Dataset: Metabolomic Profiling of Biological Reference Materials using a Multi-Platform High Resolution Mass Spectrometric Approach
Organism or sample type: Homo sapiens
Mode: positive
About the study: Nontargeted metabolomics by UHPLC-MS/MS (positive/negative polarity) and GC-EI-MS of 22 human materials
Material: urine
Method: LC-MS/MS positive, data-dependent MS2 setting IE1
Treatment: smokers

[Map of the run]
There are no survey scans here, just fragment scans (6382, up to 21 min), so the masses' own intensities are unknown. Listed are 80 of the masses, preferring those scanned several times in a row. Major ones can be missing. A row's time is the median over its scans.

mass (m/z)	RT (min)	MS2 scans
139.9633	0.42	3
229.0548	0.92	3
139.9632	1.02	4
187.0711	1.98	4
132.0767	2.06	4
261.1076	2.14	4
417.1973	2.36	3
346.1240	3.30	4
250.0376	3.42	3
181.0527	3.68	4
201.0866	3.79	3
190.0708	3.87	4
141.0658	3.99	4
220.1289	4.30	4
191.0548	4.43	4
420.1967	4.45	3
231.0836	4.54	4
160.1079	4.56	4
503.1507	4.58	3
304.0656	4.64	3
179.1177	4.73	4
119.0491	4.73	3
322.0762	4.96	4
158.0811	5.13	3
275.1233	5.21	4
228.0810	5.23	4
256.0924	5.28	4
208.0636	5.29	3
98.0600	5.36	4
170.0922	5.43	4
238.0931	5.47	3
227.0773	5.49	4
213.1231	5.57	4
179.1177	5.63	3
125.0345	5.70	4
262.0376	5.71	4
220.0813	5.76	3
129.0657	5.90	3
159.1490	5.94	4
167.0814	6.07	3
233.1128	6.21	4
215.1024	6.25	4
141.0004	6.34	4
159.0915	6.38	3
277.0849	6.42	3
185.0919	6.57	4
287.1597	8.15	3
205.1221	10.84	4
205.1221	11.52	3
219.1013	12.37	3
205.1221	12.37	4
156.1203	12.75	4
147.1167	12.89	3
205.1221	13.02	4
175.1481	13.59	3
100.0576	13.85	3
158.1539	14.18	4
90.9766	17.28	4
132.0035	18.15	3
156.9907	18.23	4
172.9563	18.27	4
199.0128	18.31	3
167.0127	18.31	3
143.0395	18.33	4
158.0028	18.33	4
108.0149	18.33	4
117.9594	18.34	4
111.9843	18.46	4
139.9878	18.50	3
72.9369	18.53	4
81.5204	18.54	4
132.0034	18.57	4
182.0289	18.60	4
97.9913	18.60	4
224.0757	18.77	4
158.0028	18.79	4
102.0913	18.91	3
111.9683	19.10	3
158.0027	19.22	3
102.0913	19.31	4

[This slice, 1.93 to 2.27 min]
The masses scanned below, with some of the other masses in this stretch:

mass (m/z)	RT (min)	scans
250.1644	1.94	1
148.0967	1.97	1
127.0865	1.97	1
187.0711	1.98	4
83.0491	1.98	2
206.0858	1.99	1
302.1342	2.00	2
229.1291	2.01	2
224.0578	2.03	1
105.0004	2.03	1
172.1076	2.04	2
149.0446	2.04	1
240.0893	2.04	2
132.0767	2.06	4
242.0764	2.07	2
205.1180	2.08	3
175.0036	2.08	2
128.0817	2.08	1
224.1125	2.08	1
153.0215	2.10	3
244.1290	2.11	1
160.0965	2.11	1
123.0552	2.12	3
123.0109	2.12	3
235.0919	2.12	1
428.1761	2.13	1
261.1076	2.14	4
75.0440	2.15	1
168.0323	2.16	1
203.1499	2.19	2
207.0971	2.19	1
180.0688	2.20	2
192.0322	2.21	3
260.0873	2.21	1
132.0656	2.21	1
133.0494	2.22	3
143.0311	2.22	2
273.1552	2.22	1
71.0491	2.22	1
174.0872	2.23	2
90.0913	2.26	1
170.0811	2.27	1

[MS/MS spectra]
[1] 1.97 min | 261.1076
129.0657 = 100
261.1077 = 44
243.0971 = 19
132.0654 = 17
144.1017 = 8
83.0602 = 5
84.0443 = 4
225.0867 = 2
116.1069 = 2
C10H17N2O6+; most likely C10H16N2O6 as [M+H]+. No structure assigned. (p = 0.97).
Annotated peaks:
- 83.0602 C4H7N2+ (loss of C6H10O6)
- 84.0443 C4H6NO+ (loss of C6H11NO5)
- 129.0657 C5H9N2O2+ (loss of C5H8O4)
- 132.0654 C5H10NO3+ (loss of C5H7NO3)
- 144.1017 C7H14NO2+ (loss of C3H3NO4)
- 243.0971 C10H15N2O5+ (loss of H2O)
- 261.1077 precursor

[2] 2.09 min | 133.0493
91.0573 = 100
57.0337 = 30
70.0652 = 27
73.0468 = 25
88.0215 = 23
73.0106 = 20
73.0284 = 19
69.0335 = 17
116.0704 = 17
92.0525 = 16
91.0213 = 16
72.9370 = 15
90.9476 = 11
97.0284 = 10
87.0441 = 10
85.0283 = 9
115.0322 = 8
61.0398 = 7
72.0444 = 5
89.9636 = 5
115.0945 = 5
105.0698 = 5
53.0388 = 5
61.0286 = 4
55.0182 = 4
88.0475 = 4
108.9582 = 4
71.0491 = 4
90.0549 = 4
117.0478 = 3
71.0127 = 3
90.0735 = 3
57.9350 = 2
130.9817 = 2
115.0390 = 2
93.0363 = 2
Mass differences fit 2 H2O to 97.0284, C2H4O2 to 73.0284, CH2O2 + H2O to 69.0335. Fragments with one fitting formula: 87.0441 C4H7O2+, 85.0283 C4H5O2+, 73.0284 C3H5O2+, 72.0444 C3H6NO+, 70.0652 C4H8N+, 69.0335 C4H5O+, 57.0337 C3H5O+. Possible markers: 70.0652 (proline immonium).

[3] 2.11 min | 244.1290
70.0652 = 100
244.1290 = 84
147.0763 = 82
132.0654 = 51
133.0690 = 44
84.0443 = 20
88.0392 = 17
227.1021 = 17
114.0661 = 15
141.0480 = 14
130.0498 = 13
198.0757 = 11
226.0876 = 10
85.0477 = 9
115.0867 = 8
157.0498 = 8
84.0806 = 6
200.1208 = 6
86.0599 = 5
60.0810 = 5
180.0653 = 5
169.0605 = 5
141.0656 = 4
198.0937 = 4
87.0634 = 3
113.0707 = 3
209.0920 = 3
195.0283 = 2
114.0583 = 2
[M+H]+ of C10H17N3O4; probably Pro-Gln, NC(=O)CCC(NC(=O)C1CCCN1)C(=O)O or a near isomer. (p = 0.71). Class: Carboxylic acids and derivatives.
Annotated peaks:
- 60.0810 C3H10N+ (loss of C7H8N2O4)
- 70.0652 C4H8N+ (loss of C6H10N2O4)
- 84.0443 C4H6NO+ (loss of C6H12N2O3)
- 84.0806 C5H10N+ (loss of C5H8N2O4)
- 86.0599 C4H8NO+ (loss of C6H10N2O3)
- 88.0392 C3H6NO2+ (loss of C7H12N2O2)
- 114.0661 C4H8N3O+ (loss of C6H10O3)
- 115.0867 C5H11N2O+ (loss of C5H7NO3)
- 130.0498 C5H8NO3+ (loss of C5H10N2O)
- 132.0654 C5H10NO3+ (loss of C5H8N2O)
- 141.0656 C6H9N2O2+ (loss of C4H9NO2)
- 147.0763 C5H11N2O3+ (loss of C5H7NO)
- 157.0498 C7H9O4+ (loss of C3H9N3)
- 169.0605 C7H9N2O3+ (loss of C3H9NO)
- 180.0653 C9H10NO3+
- 198.0757 C9H12NO4+ (loss of CH6N2)
- 227.1021 C10H15N2O4+ (loss of NH3)
- 244.1290 precursor

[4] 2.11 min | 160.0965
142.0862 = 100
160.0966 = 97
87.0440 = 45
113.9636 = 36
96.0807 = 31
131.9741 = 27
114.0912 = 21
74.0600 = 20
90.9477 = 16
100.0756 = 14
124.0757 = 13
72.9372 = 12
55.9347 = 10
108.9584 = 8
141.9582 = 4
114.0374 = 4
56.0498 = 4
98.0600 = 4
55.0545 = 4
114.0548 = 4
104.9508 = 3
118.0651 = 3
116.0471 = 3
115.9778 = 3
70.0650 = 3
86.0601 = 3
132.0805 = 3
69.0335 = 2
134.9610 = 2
[M+H-H2O]+ of C7H15NO4; probably CC(NCCCC(=O)O)C(O)O or a near isomer. (p = 0.74).
Chance of each structure for C7H15NO4 [M+H-H2O]+:
- 0.31 CC(NCCCC(=O)O)C(O)O
- 0.69 none of these
Annotated peaks:
- 56.0498 C3H6N+ (loss of C4H8O3)
- 74.0600 C3H8NO+ (loss of C4H6O2)
- 87.0440 C4H7O2+ (loss of C3H7NO)
- 96.0807 C6H10N+ (loss of CH2O2 + H2O)
- 98.0600 C5H8NO+ (loss of C2H6O2)
- 100.0756 C5H10NO+ (loss of C2H4O2)
- 114.0912 C6H12NO+ (loss of CH2O2)
- 124.0757 C7H10NO+ (loss of 2 H2O)
- 142.0862 C7H12NO2+ (loss of H2O)
- 160.0966 precursor

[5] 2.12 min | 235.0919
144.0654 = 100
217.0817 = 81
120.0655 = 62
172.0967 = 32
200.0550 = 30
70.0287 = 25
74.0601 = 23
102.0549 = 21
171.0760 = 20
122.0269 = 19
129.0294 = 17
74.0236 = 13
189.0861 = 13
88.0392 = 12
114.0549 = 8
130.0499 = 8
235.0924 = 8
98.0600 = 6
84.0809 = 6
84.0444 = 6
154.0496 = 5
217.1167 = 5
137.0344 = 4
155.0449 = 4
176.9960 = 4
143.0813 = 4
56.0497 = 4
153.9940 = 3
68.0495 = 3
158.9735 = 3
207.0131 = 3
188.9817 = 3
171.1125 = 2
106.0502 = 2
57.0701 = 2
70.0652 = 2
Tentatively beta-aspartyl-threonine, CC(O)C(NC(=O)CC(N)C(=O)O)C(=O)O or a related isomer (C8H14N2O6, [M+H]+). (p = 0.50).
Chance of each structure for C8H14N2O6 [M+H]+:
- 0.38 beta-aspartyl-threonine, CC(O)C(NC(=O)CC(N)C(=O)O)C(=O)O
- 0.09 aspartylthreonine, CC(O)C(NC(=O)C(N)CC(=O)O)C(=O)O
- 0.53 none of these
Annotated peaks:
- 70.0287 C3H4NO+ (loss of C5H11NO5)
- 74.0236 C2H4NO2+ (loss of C6H11NO4)
- 74.0601 C3H8NO+ (loss of C5H7NO5)
- 84.0444 C4H6NO+ (loss of C4H9NO5)
- 84.0809 C5H10N+ (loss of C3H5NO6)
- 88.0392 C3H6NO2+ (loss of C5H9NO4)
- 98.0600 C5H8NO+ (loss of C3H7NO5)
- 102.0549 C4H8NO2+ (loss of C4H7NO4)
- 114.0549 C5H8NO2+ (loss of C3H7NO4)
- 120.0655 C4H10NO3+ (loss of C4H5NO3)
- 129.0294 C4H5N2O3+ (loss of C4H10O3)
- 130.0499 C5H8NO3+ (loss of C3H7NO3)
- 137.0344 C6H5N2O2+
- 144.0654 C6H10NO3+ (loss of C2H5NO3)
- 154.0496 C7H8NO3+
- 155.0449 C6H7N2O3+
- 171.0760 C7H11N2O3+ (loss of CH2O2 + H2O)
- 189.0861 C7H13N2O4+ (loss of CH2O2)
- 200.0550 C8H10NO5+ (loss of H2O + NH3)
- 217.0817 C8H13N2O5+ (loss of H2O)
- 235.0924 precursor

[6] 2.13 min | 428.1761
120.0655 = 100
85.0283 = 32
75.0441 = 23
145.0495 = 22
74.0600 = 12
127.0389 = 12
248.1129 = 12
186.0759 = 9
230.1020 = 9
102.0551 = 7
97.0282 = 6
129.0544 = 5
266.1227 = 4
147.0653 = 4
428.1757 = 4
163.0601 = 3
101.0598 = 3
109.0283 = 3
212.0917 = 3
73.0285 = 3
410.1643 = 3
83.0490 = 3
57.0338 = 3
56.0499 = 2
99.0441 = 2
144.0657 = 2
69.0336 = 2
The ion is C16H30NO12+. (p = 0.99).
Annotated peaks:
- 74.0600 C3H8NO+
- 75.0441 C3H7O2+
- 85.0283 C4H5O2+
- 97.0282 C5H5O2+
- 102.0551 C4H8NO2+
- 120.0655 C4H10NO3+
- 127.0389 C6H7O3+
- 129.0544 C6H9O3+
- 145.0495 C6H9O4+
- 186.0759 C8H12NO4+
- 230.1020 C10H16NO5+ (loss of C6H14O7)
- 248.1129 C10H18NO6+ (loss of C6H12O6)
- 266.1227 C10H20NO7+ (loss of C6H10O5)
- 428.1757 precursor

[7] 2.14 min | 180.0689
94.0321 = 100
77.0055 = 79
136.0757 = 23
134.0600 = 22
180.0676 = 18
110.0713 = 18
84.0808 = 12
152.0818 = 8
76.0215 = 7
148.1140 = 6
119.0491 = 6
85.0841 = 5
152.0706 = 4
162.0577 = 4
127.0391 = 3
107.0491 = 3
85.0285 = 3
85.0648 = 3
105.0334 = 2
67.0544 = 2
Formula candidates: C6H14NO3S+ 0.84. Top candidate: [M+H]+ of C6H13NO3S. Assuming C6H14NO3S+: fragment formulas: 94.0321 C2H8NOS+, 84.0808 C5H10N+, 77.0055 C2H5OS+, 76.0215 C2H6NS+.

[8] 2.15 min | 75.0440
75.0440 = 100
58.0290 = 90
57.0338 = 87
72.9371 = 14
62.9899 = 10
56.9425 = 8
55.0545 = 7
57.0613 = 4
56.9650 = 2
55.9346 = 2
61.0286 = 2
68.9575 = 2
C3H7O2+; most likely C3H6O2 as [M+H]+. No structure assigned.

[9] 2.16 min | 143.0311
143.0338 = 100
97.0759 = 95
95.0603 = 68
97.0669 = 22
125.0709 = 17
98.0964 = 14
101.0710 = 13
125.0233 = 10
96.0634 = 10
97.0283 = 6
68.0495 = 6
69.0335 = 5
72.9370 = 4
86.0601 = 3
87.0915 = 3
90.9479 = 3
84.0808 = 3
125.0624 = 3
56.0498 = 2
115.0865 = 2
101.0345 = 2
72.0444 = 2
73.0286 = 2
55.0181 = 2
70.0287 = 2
Best ion formula, uncertain: C6H7O4+.

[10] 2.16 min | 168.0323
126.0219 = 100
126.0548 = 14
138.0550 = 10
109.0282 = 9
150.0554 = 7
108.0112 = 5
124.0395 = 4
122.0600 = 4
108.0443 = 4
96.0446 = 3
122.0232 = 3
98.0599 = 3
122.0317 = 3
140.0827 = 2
Tentatively N-Acetyltaurine, CC(=O)NCCS(=O)(=O)O (C4H9NO4S, [M+H]+). (p = 0.69).
Chance of each structure for C4H9NO4S [M+H]+:
- 0.69 N-Acetyltaurine, CC(=O)NCCS(=O)(=O)O
- 0.31 none of these
Annotated peaks:
- 108.0112 C2H6NO2S+ (loss of C2H4O2)
- 126.0219 C2H8NO3S+ (loss of C2H2O)

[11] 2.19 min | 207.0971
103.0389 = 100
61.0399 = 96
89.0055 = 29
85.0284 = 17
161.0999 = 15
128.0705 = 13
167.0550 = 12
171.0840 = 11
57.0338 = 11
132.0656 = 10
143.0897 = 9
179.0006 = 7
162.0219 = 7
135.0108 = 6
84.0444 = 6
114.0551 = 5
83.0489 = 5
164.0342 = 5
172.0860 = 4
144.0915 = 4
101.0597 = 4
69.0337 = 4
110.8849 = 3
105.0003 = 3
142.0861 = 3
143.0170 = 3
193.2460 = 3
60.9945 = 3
Tentatively [(3R,4R,5R,6S)-3,4,5-trihydroxy-6-methyloxan-2-yl]urea, CC1OC(NC(N)=O)C(O)C(O)C1O (C7H14N2O5, [M+H]+). This scan alone may not settle the call. (p = 0.62).
Chance of each structure for C7H14N2O5 [M+H]+:
- 0.62 [(3R,4R,5R,6S)-3,4,5-trihydroxy-6-methyloxan-2-yl]urea, CC1OC(NC(N)=O)C(O)C(O)C1O
- 0.03 [3,4-dihydroxy-5-(methoxymethyl)oxolan-2-yl]urea, COCC1OC(NC(N)=O)C(O)C1O
- 0.35 none of these
Annotated peaks:
- 57.0338 C3H5O+ (loss of C4H10N2O4)
- 83.0489 C5H7O+ (loss of C2H8N2O4)
- 84.0444 C4H6NO+ (loss of C3H9NO4)
- 85.0284 C4H5O2+ (loss of C3H10N2O3)
- 101.0597 C5H9O2+ (loss of C2H6N2O3)
- 103.0389 C4H7O3+ (loss of C3H8N2O2)
- 114.0551 C5H8NO2+ (loss of C2H7NO3)
- 128.0705 C6H10NO2+ (loss of CH5NO3)
- 132.0656 C5H10NO3+ (loss of C2H5NO2)

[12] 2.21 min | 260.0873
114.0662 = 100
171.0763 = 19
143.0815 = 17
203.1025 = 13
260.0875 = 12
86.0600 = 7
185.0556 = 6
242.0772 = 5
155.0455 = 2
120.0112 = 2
Best ion formula, uncertain: C9H14N3O6+. (p = 0.78).
Annotated peaks:
- 86.0600 C4H8NO+ (loss of C5H6N2O5)
- 114.0662 C4H8N3O+ (loss of C5H6O5)
- 143.0815 C6H11N2O2+ (loss of C3H3NO4)
- 171.0763 C7H11N2O3+ (loss of C2H3NO3)
- 185.0556 C7H9N2O4+ (loss of C2H5NO2)
- 242.0772 C9H12N3O5+ (loss of H2O)
- 260.0875 precursor

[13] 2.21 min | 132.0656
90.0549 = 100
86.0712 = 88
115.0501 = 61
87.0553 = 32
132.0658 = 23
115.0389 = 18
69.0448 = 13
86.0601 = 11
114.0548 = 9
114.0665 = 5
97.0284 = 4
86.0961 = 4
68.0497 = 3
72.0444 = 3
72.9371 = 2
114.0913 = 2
C5H10NO3+; most likely C5H9NO3 as [M+H]+. No structure assigned.

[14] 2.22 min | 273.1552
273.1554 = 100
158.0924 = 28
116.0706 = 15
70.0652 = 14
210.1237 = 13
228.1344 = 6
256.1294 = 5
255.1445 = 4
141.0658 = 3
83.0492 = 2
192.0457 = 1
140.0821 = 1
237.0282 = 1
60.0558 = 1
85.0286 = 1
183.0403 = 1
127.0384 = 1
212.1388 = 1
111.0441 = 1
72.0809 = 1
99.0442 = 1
Level 3: related to the [M+H]+ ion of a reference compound, Cc1[nH]c(NCCCC(N)C(=O)O)nc1O, with +C2H4O (+44.0262 Da). Likely C11H20N4O4, observed as [M+H]+. The link is tentative.
Annotated peaks:
- 70.0652 C4H8N+
- 116.0706 C5H10NO2+ (loss of C6H11N3O2)
- 158.0924 C6H12N3O2+ (loss of C5H9NO2)
- 210.1237 C10H16N3O2+ (loss of CH5NO2)
- 212.1388 C10H18N3O2+ (loss of CH3NO2)
- 228.1344 C10H18N3O3+ (loss of CH3NO)
- 255.1445 C11H19N4O3+ (loss of H2O)
- 256.1294 C11H18N3O4+ (loss of NH3)
- 273.1554 precursor

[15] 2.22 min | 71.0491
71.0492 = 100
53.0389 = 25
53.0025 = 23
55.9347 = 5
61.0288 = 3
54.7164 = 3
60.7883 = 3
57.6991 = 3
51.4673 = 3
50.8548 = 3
Best ion formula, uncertain: C4H7O+. May be an in-source fragment.

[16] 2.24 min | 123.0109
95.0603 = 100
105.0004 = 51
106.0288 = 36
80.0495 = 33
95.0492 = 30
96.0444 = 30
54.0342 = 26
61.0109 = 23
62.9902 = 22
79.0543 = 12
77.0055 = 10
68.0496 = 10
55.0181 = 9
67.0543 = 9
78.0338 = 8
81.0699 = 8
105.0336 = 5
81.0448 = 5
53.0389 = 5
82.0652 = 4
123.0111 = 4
C3H7O3S+; most likely C3H6O3S as [M+H]+. No structure assigned.

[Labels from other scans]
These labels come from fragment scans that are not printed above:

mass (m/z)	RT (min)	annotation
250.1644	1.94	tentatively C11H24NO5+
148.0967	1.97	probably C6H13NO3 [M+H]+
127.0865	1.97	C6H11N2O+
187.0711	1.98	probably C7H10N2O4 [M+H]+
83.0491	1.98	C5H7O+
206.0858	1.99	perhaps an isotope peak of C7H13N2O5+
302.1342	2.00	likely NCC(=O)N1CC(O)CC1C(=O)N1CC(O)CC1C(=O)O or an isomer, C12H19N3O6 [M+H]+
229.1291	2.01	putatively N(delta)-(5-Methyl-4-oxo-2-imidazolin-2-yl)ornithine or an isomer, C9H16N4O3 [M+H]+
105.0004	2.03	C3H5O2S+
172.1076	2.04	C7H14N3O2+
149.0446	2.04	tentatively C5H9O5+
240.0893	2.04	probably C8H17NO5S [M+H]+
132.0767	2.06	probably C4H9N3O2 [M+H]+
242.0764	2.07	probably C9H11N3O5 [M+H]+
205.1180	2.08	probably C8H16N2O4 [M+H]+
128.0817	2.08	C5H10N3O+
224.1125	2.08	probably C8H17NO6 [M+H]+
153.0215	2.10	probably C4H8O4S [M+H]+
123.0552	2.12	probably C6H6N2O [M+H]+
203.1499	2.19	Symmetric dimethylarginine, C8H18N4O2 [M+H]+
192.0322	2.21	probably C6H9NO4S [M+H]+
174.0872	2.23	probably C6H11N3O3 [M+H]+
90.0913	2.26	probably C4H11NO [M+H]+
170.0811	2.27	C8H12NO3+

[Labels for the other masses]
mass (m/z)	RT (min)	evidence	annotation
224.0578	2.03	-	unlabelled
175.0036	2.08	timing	probably [M+Na]+ of the molecule that gives 153.0215 (C4H8O4S)
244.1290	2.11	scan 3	likely Pro-Gln or an isomer, C10H17N3O4 [M+H]+
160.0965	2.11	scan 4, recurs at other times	likely CC(NCCCC(=O)O)C(O)O or an isomer, C7H15NO4 [M+H-H2O]+ (perhaps background, or a peak's tail)
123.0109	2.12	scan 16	probably C3H6O3S [M+H]+
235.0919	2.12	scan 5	tentatively beta-aspartyl-threonine or an isomer, C8H14N2O6 [M+H]+
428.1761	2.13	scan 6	C16H30NO12+
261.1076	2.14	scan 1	probably C10H16N2O6 [M+H]+
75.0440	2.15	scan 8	probably C3H6O2 [M+H]+
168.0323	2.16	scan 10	tentatively N-Acetyltaurine, C4H9NO4S [M+H]+
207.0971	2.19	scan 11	tentatively [(3R,4R,5R,6S)-3,4,5-trihydroxy-6-methyloxan-2-yl]urea, C7H14N2O5 [M+H]+
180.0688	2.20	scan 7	unlabelled
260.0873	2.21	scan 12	tentatively C9H14N3O6+
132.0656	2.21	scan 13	probably C5H9NO3 [M+H]+
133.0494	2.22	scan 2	unlabelled
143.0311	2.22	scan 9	tentatively C6H7O4+
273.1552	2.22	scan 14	probably C11H20N4O4 [M+H]+
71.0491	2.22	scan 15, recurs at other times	tentatively C4H7O+ (perhaps background, or a peak's tail)

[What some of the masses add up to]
- At 2.10 min, 2 masses probably come from one molecule, C4H8O4S: 153.0215 [M+H]+ and 175.0036 [M+Na]+.